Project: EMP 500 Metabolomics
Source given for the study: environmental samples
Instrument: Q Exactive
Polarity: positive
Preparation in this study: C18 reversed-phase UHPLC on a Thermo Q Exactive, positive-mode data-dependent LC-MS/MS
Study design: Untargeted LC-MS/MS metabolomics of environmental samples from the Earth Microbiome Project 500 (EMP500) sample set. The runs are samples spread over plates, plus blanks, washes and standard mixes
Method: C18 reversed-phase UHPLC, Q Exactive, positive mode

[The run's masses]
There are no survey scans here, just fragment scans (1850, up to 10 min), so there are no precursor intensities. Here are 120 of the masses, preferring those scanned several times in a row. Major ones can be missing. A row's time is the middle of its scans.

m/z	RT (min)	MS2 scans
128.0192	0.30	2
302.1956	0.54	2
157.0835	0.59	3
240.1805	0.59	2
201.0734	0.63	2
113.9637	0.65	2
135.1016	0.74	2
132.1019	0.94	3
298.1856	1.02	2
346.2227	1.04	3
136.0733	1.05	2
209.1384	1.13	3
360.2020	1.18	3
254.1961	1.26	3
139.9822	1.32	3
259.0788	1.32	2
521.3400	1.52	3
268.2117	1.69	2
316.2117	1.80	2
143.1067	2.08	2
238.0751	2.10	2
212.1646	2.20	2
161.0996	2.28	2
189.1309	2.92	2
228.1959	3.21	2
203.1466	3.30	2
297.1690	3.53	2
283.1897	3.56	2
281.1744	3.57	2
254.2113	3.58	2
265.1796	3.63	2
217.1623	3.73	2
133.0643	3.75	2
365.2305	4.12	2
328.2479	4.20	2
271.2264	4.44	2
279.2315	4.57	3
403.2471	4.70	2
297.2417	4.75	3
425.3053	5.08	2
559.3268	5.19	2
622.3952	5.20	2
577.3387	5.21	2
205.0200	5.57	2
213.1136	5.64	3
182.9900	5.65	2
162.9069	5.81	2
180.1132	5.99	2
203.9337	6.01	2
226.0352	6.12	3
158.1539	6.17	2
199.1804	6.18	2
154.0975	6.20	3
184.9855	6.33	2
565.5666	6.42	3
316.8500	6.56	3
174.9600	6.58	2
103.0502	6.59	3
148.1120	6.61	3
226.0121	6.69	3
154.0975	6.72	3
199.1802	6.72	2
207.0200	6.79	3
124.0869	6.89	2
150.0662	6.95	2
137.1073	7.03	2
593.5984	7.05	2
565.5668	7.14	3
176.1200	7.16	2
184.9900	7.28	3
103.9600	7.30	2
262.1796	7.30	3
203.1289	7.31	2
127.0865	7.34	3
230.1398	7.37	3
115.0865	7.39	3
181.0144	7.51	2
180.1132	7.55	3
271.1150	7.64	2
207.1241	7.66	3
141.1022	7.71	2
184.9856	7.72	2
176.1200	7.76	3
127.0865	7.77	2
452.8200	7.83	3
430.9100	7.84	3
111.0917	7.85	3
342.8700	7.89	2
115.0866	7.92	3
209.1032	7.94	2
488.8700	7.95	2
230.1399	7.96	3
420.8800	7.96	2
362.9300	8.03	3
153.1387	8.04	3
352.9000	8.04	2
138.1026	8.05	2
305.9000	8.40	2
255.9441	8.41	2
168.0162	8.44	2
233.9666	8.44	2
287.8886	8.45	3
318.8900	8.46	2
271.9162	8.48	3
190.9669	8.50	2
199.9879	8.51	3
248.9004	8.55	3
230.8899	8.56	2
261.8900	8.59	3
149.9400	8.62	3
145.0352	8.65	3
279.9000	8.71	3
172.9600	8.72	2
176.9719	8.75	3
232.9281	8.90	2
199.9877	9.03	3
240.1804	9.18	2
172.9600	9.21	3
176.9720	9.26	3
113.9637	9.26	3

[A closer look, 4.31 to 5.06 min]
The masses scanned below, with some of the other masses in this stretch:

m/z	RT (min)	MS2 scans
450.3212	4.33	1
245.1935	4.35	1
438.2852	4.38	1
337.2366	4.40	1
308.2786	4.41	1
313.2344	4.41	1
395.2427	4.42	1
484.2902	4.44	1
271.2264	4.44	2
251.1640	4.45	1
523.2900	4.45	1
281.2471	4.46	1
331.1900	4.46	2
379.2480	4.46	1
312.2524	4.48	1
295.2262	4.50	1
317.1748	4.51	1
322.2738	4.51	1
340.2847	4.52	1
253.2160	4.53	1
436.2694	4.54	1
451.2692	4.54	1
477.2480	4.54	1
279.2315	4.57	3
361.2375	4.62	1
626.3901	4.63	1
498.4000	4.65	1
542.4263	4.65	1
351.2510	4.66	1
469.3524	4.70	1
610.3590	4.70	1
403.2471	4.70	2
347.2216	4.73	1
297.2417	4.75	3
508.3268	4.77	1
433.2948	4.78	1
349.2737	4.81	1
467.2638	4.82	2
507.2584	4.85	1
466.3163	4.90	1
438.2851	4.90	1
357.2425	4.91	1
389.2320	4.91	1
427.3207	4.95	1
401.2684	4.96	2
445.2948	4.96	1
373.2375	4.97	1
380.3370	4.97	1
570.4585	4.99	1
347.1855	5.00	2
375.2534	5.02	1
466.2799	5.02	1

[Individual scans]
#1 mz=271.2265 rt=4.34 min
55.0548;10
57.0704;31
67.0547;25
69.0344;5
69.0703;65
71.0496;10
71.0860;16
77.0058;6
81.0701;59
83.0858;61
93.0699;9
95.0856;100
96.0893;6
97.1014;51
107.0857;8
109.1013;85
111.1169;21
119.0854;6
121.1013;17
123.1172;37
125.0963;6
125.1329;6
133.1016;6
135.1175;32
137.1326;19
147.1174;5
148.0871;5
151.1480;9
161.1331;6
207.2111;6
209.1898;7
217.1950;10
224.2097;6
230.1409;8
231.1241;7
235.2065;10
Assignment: Level 3: related to the [M+H]+ ion of 8-hydroxy-8-(3-octyloxiran-2-yl)octanoic acid, CCCCCCCCC1OC1C(O)CCCCCCC(=O)O, with -C2H4O (-44.0262 Da). (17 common, 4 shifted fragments) So [M+H]+ of C16H30O3. The scaffold is a hypothesis.
Peak assignments: 235.2065 C16H27O+ loss of 2 H2O; 217.1950 C16H25+ loss of 3 H2O; 137.1326 C10H17+ loss of C6H14O3; 135.1175 C10H15+; 133.1016 C10H13+; 125.0963 C8H13O+ loss of C8H18O2; 123.1172 C9H15+ loss of C7H16O3; 121.1013 C9H13+; 111.1169 C8H15+ loss of C8H16O3; 109.1013 C8H13+ loss of C8H18O3; 107.0857 C8H11+; 97.1014 C7H13+ loss of C9H18O3; 95.0856 C7H11+ loss of C9H20O3; 93.0699 C7H9+; 83.0858 C6H11+ loss of C10H20O3; 81.0701 C6H9+ loss of C10H22O3; 71.0860 C5H11+; 69.0703 C5H9+; 67.0547 C5H7+; 57.0704 C4H9+; 55.0548 C4H7+

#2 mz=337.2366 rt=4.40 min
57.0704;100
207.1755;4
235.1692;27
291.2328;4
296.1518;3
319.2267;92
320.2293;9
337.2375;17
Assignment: Ion formula C20H33O4+; adduct and structure open. (p = 0.99).
Peak assignments: 337.2375 precursor; 319.2267 C20H31O3+ loss of H2O; 235.1692 C15H23O2+ loss of C5H10O2; 207.1755 C14H23O+ loss of C6H10O3; 57.0704 C4H9+

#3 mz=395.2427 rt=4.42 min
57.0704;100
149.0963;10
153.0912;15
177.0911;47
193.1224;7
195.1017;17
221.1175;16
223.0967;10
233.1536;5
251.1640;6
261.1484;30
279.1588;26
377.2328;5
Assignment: Ion formula probably C22H35O6+. Another ion of the same compound would help confirm this. (p = 0.51).
Peak assignments: 377.2328 C22H33O5+ loss of H2O; 279.1588 C16H23O4+ loss of C6H12O2; 261.1484 C16H21O3+ loss of C6H14O3; 251.1640 C15H23O3+ loss of C7H12O3; 233.1536 C15H21O2+ loss of C7H14O4; 223.0967 C12H15O4+ loss of C10H20O2; 221.1175 C13H17O3+ loss of C9H18O3; 195.1017 C11H15O3+; 193.1224 C12H17O2+; 177.0911 C11H13O2+; 153.0912 C9H13O2+; 149.0963 C10H13O+; 57.0704 C4H9+

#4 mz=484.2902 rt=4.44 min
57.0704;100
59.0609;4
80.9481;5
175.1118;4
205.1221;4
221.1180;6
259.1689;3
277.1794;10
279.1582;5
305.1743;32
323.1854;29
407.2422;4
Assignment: Ion C25H42NO8+, likely [M+NH4]+ of C25H38O8; structure open. (p = 0.97).
Peak assignments: 407.2422 C23H35O6+ loss of C2H7NO2; 323.1854 C18H27O5+ loss of C7H15NO3; 305.1743 C18H25O4+ loss of C7H17NO4; 279.1582 C16H23O4+; 277.1794 C17H25O3+; 221.1180 C13H17O3+; 205.1221 C13H17O2+; 175.1118 C12H15O+; 57.0704 C4H9+

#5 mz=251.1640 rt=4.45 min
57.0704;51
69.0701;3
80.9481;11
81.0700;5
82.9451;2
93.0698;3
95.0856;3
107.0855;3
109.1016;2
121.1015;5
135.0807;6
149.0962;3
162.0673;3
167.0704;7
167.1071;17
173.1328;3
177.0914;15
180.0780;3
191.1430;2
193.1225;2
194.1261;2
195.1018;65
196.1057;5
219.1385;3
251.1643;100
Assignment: Ion C15H23O3+, likely [M+H]+ of C15H22O3; structure open. (p = 0.98).
Peak assignments: 251.1643 precursor; 219.1385 C14H19O2+ loss of CH4O; 195.1018 C11H15O3+ loss of C4H8; 177.0914 C11H13O2+ loss of C4H10O; 173.1328 C13H17+ loss of C2H6O3; 167.1071 C10H15O2+ loss of C5H8O; 167.0704 C9H11O3+ loss of C6H12; 149.0962 C10H13O+ loss of C5H10O2; 135.0807 C9H11O+ loss of C6H12O2; 121.1015 C9H13+ loss of C6H10O3; 107.0855 C8H11+ loss of C7H12O3; 93.0698 C7H9+ loss of C8H14O3; 81.0700 C6H9+ loss of C9H14O3; 69.0701 C5H9+ loss of C10H14O3; 57.0704 C4H9+ loss of C11H14O3

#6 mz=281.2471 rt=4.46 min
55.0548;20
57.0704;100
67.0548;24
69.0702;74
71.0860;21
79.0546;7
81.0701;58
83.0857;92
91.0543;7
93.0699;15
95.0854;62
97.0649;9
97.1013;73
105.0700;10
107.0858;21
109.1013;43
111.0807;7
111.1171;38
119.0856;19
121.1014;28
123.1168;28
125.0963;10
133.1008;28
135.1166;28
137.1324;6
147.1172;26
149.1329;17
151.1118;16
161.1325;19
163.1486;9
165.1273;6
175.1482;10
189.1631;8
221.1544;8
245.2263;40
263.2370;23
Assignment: Ion formula C18H33O2+; adduct and structure open. (p = 1.00). Class: Fatty Acyls.
Peak assignments: 263.2370 C18H31O+ loss of H2O; 245.2263 C18H29+ loss of 2 H2O; 165.1273 C11H17O+ loss of C7H16O; 163.1486 C12H19+ loss of C6H14O2; 151.1118 C10H15O+ loss of C8H18O; 149.1329 C11H17+ loss of C7H16O2; 147.1172 C11H15+; 137.1324 C10H17+ loss of C8H16O2; 135.1166 C10H15+ loss of C8H18O2; 133.1008 C10H13+; 125.0963 C8H13O+ loss of C10H20O; 123.1168 C9H15+ loss of C9H18O2; 121.1014 C9H13+ loss of C9H20O2; 119.0856 C9H11+; 111.1171 C8H15+ loss of C10H18O2; 111.0807 C7H11O+ loss of C11H22O; 109.1013 C8H13+ loss of C10H20O2; 107.0858 C8H11+ loss of C10H22O2; 105.0700 C8H9+; 97.1013 C7H13+ loss of C11H20O2; 97.0649 C6H9O+ loss of C12H24O; 95.0854 C7H11+ loss of C11H22O2; 93.0699 C7H9+ loss of C11H24O2; 91.0543 C7H7+; 83.0857 C6H11+ loss of C12H22O2; 81.0701 C6H9+; 79.0546 C6H7+; 71.0860 C5H11+; 69.0702 C5H9+; 67.0548 C5H7+; 57.0704 C4H9+; 55.0548 C4H7+

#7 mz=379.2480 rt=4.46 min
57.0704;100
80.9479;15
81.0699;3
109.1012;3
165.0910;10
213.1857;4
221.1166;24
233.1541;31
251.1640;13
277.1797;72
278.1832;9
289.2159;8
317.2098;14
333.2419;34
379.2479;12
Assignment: Ion C22H35O5+, likely [M+H]+ of C22H34O5; structure open. (p = 0.79).
Peak assignments: 379.2479 precursor; 333.2419 C21H33O3+ loss of CH2O2; 317.2098 C20H29O3+ loss of C2H6O2; 289.2159 C19H29O2+ loss of C3H6O3; 277.1797 C17H25O3+ loss of C5H10O2; 251.1640 C15H23O3+ loss of C7H12O2; 233.1541 C15H21O2+ loss of C7H14O3; 221.1166 C13H17O3+ loss of C9H18O2; 213.1857 C13H25O2+ loss of C9H10O3; 165.0910 C10H13O2+; 57.0704 C4H9+

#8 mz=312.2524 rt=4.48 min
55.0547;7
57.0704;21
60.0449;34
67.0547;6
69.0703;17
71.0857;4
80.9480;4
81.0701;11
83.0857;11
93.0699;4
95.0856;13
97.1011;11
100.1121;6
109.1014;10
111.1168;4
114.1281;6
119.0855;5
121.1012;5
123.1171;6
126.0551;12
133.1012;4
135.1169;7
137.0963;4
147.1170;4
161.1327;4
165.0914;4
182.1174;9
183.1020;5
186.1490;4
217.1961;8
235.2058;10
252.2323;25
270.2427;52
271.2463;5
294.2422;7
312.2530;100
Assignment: Ion formula C18H34NO3+; adduct and structure open. (p = 0.99).
Peak assignments: 312.2530 precursor; 294.2422 C18H32NO2+ loss of H2O; 270.2427 C16H32NO2+ loss of C2H2O; 252.2323 C16H30NO+ loss of C2H4O2; 235.2058 C16H27O+ loss of C2H7NO2; 217.1961 C16H25+; 186.1490 C10H20NO2+ loss of C8H14O; 183.1020 C10H15O3+ loss of C8H19N; 182.1174 C10H16NO2+ loss of C8H18O; 165.0914 C10H13O2+; 161.1327 C12H17+; 147.1170 C11H15+; 137.0963 C9H13O+ loss of C9H21NO2; 135.1169 C10H15+ loss of C8H19NO3; 133.1012 C10H13+; 126.0551 C6H8NO2+ loss of C12H26O; 123.1171 C9H15+ loss of C9H19NO3; 121.1012 C9H13+ loss of C9H21NO3; 119.0855 C9H11+; 114.1281 C7H16N+ loss of C11H18O3; 111.1168 C8H15+; 109.1014 C8H13+; 100.1121 C6H14N+; 97.1011 C7H13+; 95.0856 C7H11+; 93.0699 C7H9+; 83.0857 C6H11+; 81.0701 C6H9+; 71.0857 C5H11+; 69.0703 C5H9+; 67.0547 C5H7+; 60.0449 C2H6NO+; 57.0704 C4H9+; 55.0547 C4H7+

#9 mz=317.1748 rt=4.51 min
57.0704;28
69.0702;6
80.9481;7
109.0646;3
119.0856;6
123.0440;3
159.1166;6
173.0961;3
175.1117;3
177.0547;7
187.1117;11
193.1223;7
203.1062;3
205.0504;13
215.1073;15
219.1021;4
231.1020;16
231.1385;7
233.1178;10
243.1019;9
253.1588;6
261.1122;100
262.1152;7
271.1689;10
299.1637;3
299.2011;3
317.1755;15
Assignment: Ion formula C19H25O4+; adduct and structure open. (p = 1.00).
Peak assignments: 317.1755 precursor; 271.1689 C18H23O2+ loss of CH2O2; 261.1122 C15H17O4+ loss of C4H8; 253.1588 C18H21O+ loss of CH2O2 + H2O; 243.1019 C15H15O3+ loss of C4H10O; 233.1178 C14H17O3+ loss of C5H8O; 231.1385 C15H19O2+ loss of C4H6O2; 231.1020 C14H15O3+ loss of C5H10O; 215.1073 C14H15O2+ loss of C5H10O2; 205.0504 C11H9O4+ loss of C8H16; 193.1223 C12H17O2+ loss of C7H8O2; 187.1117 C13H15O+ loss of C6H10O3; 177.0547 C10H9O3+ loss of C9H16O; 159.1166 C12H15+ loss of C7H10O4; 119.0856 C9H11+ loss of C10H14O4; 69.0702 C5H9+; 57.0704 C4H9+

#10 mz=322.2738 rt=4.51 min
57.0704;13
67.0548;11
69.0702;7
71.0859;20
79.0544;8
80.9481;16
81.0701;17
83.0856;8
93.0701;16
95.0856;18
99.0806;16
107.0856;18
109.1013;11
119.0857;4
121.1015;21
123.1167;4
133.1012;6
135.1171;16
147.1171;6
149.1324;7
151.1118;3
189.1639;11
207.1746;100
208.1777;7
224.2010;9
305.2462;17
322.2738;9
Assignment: Ion formula C20H36NO2+; adduct and structure open. (p = 1.00).
Peak assignments: 322.2738 precursor; 305.2462 C20H33O2+ loss of NH3; 224.2010 C14H26NO+ loss of C6H10O; 207.1746 C14H23O+ loss of C6H13NO; 189.1639 C14H21+ loss of C6H15NO2; 149.1324 C11H17+ loss of C9H19NO2; 147.1171 C11H15+ loss of C9H21NO2; 135.1171 C10H15+ loss of C10H21NO2; 133.1012 C10H13+ loss of C10H23NO2; 121.1015 C9H13+; 109.1013 C8H13+; 107.0856 C8H11+; 99.0806 C6H11O+; 95.0856 C7H11+; 93.0701 C7H9+; 83.0856 C6H11+; 81.0701 C6H9+; 79.0544 C6H7+; 71.0859 C5H11+; 69.0702 C5H9+; 67.0548 C5H7+; 57.0704 C4H9+

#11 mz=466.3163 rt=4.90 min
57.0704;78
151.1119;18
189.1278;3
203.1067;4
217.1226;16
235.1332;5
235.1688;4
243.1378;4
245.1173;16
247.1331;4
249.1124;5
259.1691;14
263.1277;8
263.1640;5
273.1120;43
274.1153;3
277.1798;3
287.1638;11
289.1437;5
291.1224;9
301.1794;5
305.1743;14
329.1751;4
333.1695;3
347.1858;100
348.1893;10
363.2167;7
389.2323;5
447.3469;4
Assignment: Ion C26H44NO6+, likely [M+NH4]+ of C26H40O6; structure open. (p = 0.97).
Peak assignments: 389.2323 C23H33O5+; 363.2167 C21H31O5+ loss of C5H13NO; 305.1743 C18H25O4+ loss of C8H19NO2; 263.1640 C16H23O3+; 263.1277 C15H19O4+; 259.1691 C17H23O2+; 249.1124 C14H17O4+; 247.1331 C15H19O3+; 245.1173 C15H17O3+; 243.1378 C16H19O2+; 235.1688 C15H23O2+; 235.1332 C14H19O3+; 217.1226 C14H17O2+; 203.1067 C13H15O2+; 151.1119 C10H15O+; 57.0704 C4H9+

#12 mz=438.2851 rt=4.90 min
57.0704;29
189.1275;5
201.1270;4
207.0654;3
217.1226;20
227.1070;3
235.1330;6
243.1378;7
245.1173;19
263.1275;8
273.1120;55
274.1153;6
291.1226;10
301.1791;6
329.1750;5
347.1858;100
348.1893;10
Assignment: Ion C24H40NO6+, likely [M+NH4]+ of C24H36O6; structure open. Much of the strong signal is not assigned to this ion.

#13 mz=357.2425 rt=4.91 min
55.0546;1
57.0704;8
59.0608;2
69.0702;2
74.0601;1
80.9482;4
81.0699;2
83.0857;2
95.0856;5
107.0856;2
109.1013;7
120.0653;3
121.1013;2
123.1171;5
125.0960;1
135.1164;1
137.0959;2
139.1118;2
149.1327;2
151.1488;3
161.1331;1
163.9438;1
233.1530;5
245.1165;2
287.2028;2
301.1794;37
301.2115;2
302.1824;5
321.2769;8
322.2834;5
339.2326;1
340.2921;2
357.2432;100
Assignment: Ion C23H33O3+, likely [M+H]+ of C23H32O3; structure open. (p = 0.86).
Peak assignments: 357.2432 precursor; 301.1794 C19H25O3+ loss of C4H8; 245.1165 C15H17O3+ loss of C8H16; 233.1530 C15H21O2+ loss of C8H12O; 151.1488 C11H19+; 149.1327 C11H17+; 139.1118 C9H15O+; 137.0959 C9H13O+; 123.1171 C9H15+; 121.1013 C9H13+; 109.1013 C8H13+; 107.0856 C8H11+; 95.0856 C7H11+; 83.0857 C6H11+; 81.0699 C6H9+; 69.0702 C5H9+; 57.0704 C4H9+

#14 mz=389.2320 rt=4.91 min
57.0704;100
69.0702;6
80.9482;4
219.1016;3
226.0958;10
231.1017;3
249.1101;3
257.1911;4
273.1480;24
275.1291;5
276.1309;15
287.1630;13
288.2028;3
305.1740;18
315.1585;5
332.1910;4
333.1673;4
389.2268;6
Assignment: Ion formula probably C23H33O5+. (p = 0.80).
Peak assignments: 315.1585 C19H23O4+ loss of C4H10O; 305.1740 C18H25O4+ loss of C5H8O; 287.1630 C18H23O3+ loss of C5H10O2; 275.1291 C16H19O4+ loss of C7H14O; 273.1480 C17H21O3+ loss of C6H12O2; 257.1911 C18H25O+ loss of C5H8O4; 69.0702 C5H9+; 57.0704 C4H9+

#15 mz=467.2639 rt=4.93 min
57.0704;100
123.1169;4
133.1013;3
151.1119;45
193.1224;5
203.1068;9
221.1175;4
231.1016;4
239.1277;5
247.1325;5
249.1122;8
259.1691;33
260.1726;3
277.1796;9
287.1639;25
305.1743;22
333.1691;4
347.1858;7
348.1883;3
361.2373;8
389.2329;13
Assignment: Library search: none. Ranked ion formulas (unconfirmed): C25H39O8+, score 0.83. If C25H39O8+: fragments: 389.2329 C23H33O5+, 361.2373 C22H33O4+, 347.1858 C20H27O5+, 305.1743 C18H25O4+, 287.1639 C18H23O3+, 277.1796 C17H25O3+, 259.1691 C17H23O2+, 249.1122 C14H17O4+, 247.1325 C15H19O3+, 239.1277 C13H19O4+, 221.1175 C13H17O3+, 203.1068 C13H15O2+, 193.1224 C12H17O2+, 151.1119 C10H15O+, 123.1169 C9H15+, 57.0704 C4H9+.

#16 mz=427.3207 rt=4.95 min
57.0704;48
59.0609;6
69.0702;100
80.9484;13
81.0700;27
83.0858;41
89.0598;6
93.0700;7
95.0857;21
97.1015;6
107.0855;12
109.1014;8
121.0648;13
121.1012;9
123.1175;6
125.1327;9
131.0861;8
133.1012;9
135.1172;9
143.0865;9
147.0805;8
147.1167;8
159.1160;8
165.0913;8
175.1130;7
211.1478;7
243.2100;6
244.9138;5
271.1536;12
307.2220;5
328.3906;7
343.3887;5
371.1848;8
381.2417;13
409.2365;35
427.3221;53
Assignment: Ion formula probably C28H43O3+. (p = 0.83).
Peak assignments: 427.3221 precursor; 243.2100 C18H27+ loss of C10H16O3; 211.1478 C16H19+; 165.0913 C10H13O2+; 147.1167 C11H15+; 147.0805 C10H11O+; 143.0865 C11H11+; 135.1172 C10H15+; 133.1012 C10H13+; 131.0861 C10H11+; 125.1327 C9H17+; 123.1175 C9H15+; 121.1012 C9H13+; 121.0648 C8H9O+; 109.1014 C8H13+; 107.0855 C8H11+; 97.1015 C7H13+; 95.0857 C7H11+; 93.0700 C7H9+; 83.0858 C6H11+; 81.0700 C6H9+; 69.0702 C5H9+; 57.0704 C4H9+

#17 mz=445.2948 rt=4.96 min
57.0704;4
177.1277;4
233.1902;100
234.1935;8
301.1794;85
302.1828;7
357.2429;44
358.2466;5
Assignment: Ion formula probably C27H41O5+. A better scan would help confirm this. (p = 0.90).
Peak assignments: 357.2429 C23H33O3+ loss of C4H8O2; 301.1794 C19H25O3+ loss of C8H16O2; 233.1902 C16H25O+; 57.0704 C4H9+

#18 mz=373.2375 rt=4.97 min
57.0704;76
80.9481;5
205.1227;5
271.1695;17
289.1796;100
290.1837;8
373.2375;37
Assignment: Ion formula probably C23H33O4+. (p = 0.60).
Peak assignments: 373.2375 precursor; 289.1796 C18H25O3+ loss of C5H8O; 271.1695 C18H23O2+ loss of C5H10O2; 205.1227 C13H17O2+ loss of C10H16O2; 57.0704 C4H9+
Chance of each structure for C23H32O4 [M+H]+: CC(C)(C)C(=O)Oc1cc(O)cc2c1C1CCC3(C)C(O)CCC3C1CC2: 6%; CC(C)(C)C(=O)Oc1ccc2c(c1)CCC1C2CCC2(C)C(O)C(O)CC12: 5%; none of these: 89%

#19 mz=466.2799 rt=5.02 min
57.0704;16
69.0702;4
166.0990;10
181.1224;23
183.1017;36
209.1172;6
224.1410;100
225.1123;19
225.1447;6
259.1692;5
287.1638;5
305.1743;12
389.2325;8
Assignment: Ion C25H40NO7+, likely [M+NH4]+ of C25H36O7; structure open. (p = 0.78).
Peak assignments: 389.2325 C23H33O5+ loss of C2H7NO2; 305.1743 C18H25O4+ loss of C7H15NO3; 287.1638 C18H23O3+ loss of C7H17NO4; 259.1692 C17H23O2+; 225.1123 C12H17O4+; 224.1410 C13H20O3+•; 209.1172 C12H17O3+; 183.1017 C10H15O3+; 181.1224 C11H17O2+; 166.0990 C10H14O2+•; 57.0704 C4H9+

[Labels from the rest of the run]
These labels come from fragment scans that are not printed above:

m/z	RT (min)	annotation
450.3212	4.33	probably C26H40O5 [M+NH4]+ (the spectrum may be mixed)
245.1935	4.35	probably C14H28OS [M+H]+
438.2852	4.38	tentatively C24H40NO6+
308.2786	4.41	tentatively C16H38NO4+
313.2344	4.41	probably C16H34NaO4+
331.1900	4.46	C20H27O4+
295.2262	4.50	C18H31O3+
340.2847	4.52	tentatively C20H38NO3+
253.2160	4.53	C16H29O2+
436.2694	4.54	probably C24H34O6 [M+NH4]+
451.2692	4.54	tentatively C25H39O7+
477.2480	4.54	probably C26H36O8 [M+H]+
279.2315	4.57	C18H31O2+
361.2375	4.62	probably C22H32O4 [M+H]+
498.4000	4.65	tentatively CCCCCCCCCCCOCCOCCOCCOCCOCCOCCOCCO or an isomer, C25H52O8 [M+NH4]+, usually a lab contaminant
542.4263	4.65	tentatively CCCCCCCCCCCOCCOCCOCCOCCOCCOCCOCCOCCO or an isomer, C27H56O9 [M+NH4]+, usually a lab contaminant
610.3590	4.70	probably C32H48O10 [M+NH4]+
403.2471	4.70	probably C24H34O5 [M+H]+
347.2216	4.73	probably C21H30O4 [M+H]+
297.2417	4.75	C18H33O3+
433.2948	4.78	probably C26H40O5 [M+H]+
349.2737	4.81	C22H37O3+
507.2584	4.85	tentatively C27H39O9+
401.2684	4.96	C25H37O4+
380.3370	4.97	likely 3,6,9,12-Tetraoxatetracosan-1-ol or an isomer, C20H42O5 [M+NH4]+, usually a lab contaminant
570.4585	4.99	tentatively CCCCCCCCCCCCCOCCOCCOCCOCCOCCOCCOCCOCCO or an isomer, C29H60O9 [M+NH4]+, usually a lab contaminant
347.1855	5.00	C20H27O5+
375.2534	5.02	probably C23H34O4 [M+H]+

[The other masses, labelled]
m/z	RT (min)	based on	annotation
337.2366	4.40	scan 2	C20H33O4+
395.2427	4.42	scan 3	tentatively C22H35O6+
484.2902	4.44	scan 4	probably C25H38O8 [M+NH4]+
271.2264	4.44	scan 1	probably C16H30O3 [M+H]+
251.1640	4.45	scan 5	probably C15H22O3 [M+H]+
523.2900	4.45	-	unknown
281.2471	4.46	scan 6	C18H33O2+
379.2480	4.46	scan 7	probably C22H34O5 [M+H]+
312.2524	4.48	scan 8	C18H34NO3+
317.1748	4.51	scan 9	C19H25O4+
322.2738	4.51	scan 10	C20H36NO2+
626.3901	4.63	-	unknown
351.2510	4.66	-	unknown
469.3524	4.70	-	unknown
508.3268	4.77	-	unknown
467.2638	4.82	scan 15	unknown
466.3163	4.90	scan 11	probably C26H40O6 [M+NH4]+
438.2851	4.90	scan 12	probably C24H36O6 [M+NH4]+ (the spectrum may be mixed)
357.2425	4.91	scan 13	probably C23H32O3 [M+H]+
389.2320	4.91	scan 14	tentatively C23H33O5+
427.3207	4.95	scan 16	tentatively C28H43O3+
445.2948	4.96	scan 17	tentatively C27H41O5+
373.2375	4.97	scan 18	tentatively C23H33O4+
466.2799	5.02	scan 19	probably C25H36O7 [M+NH4]+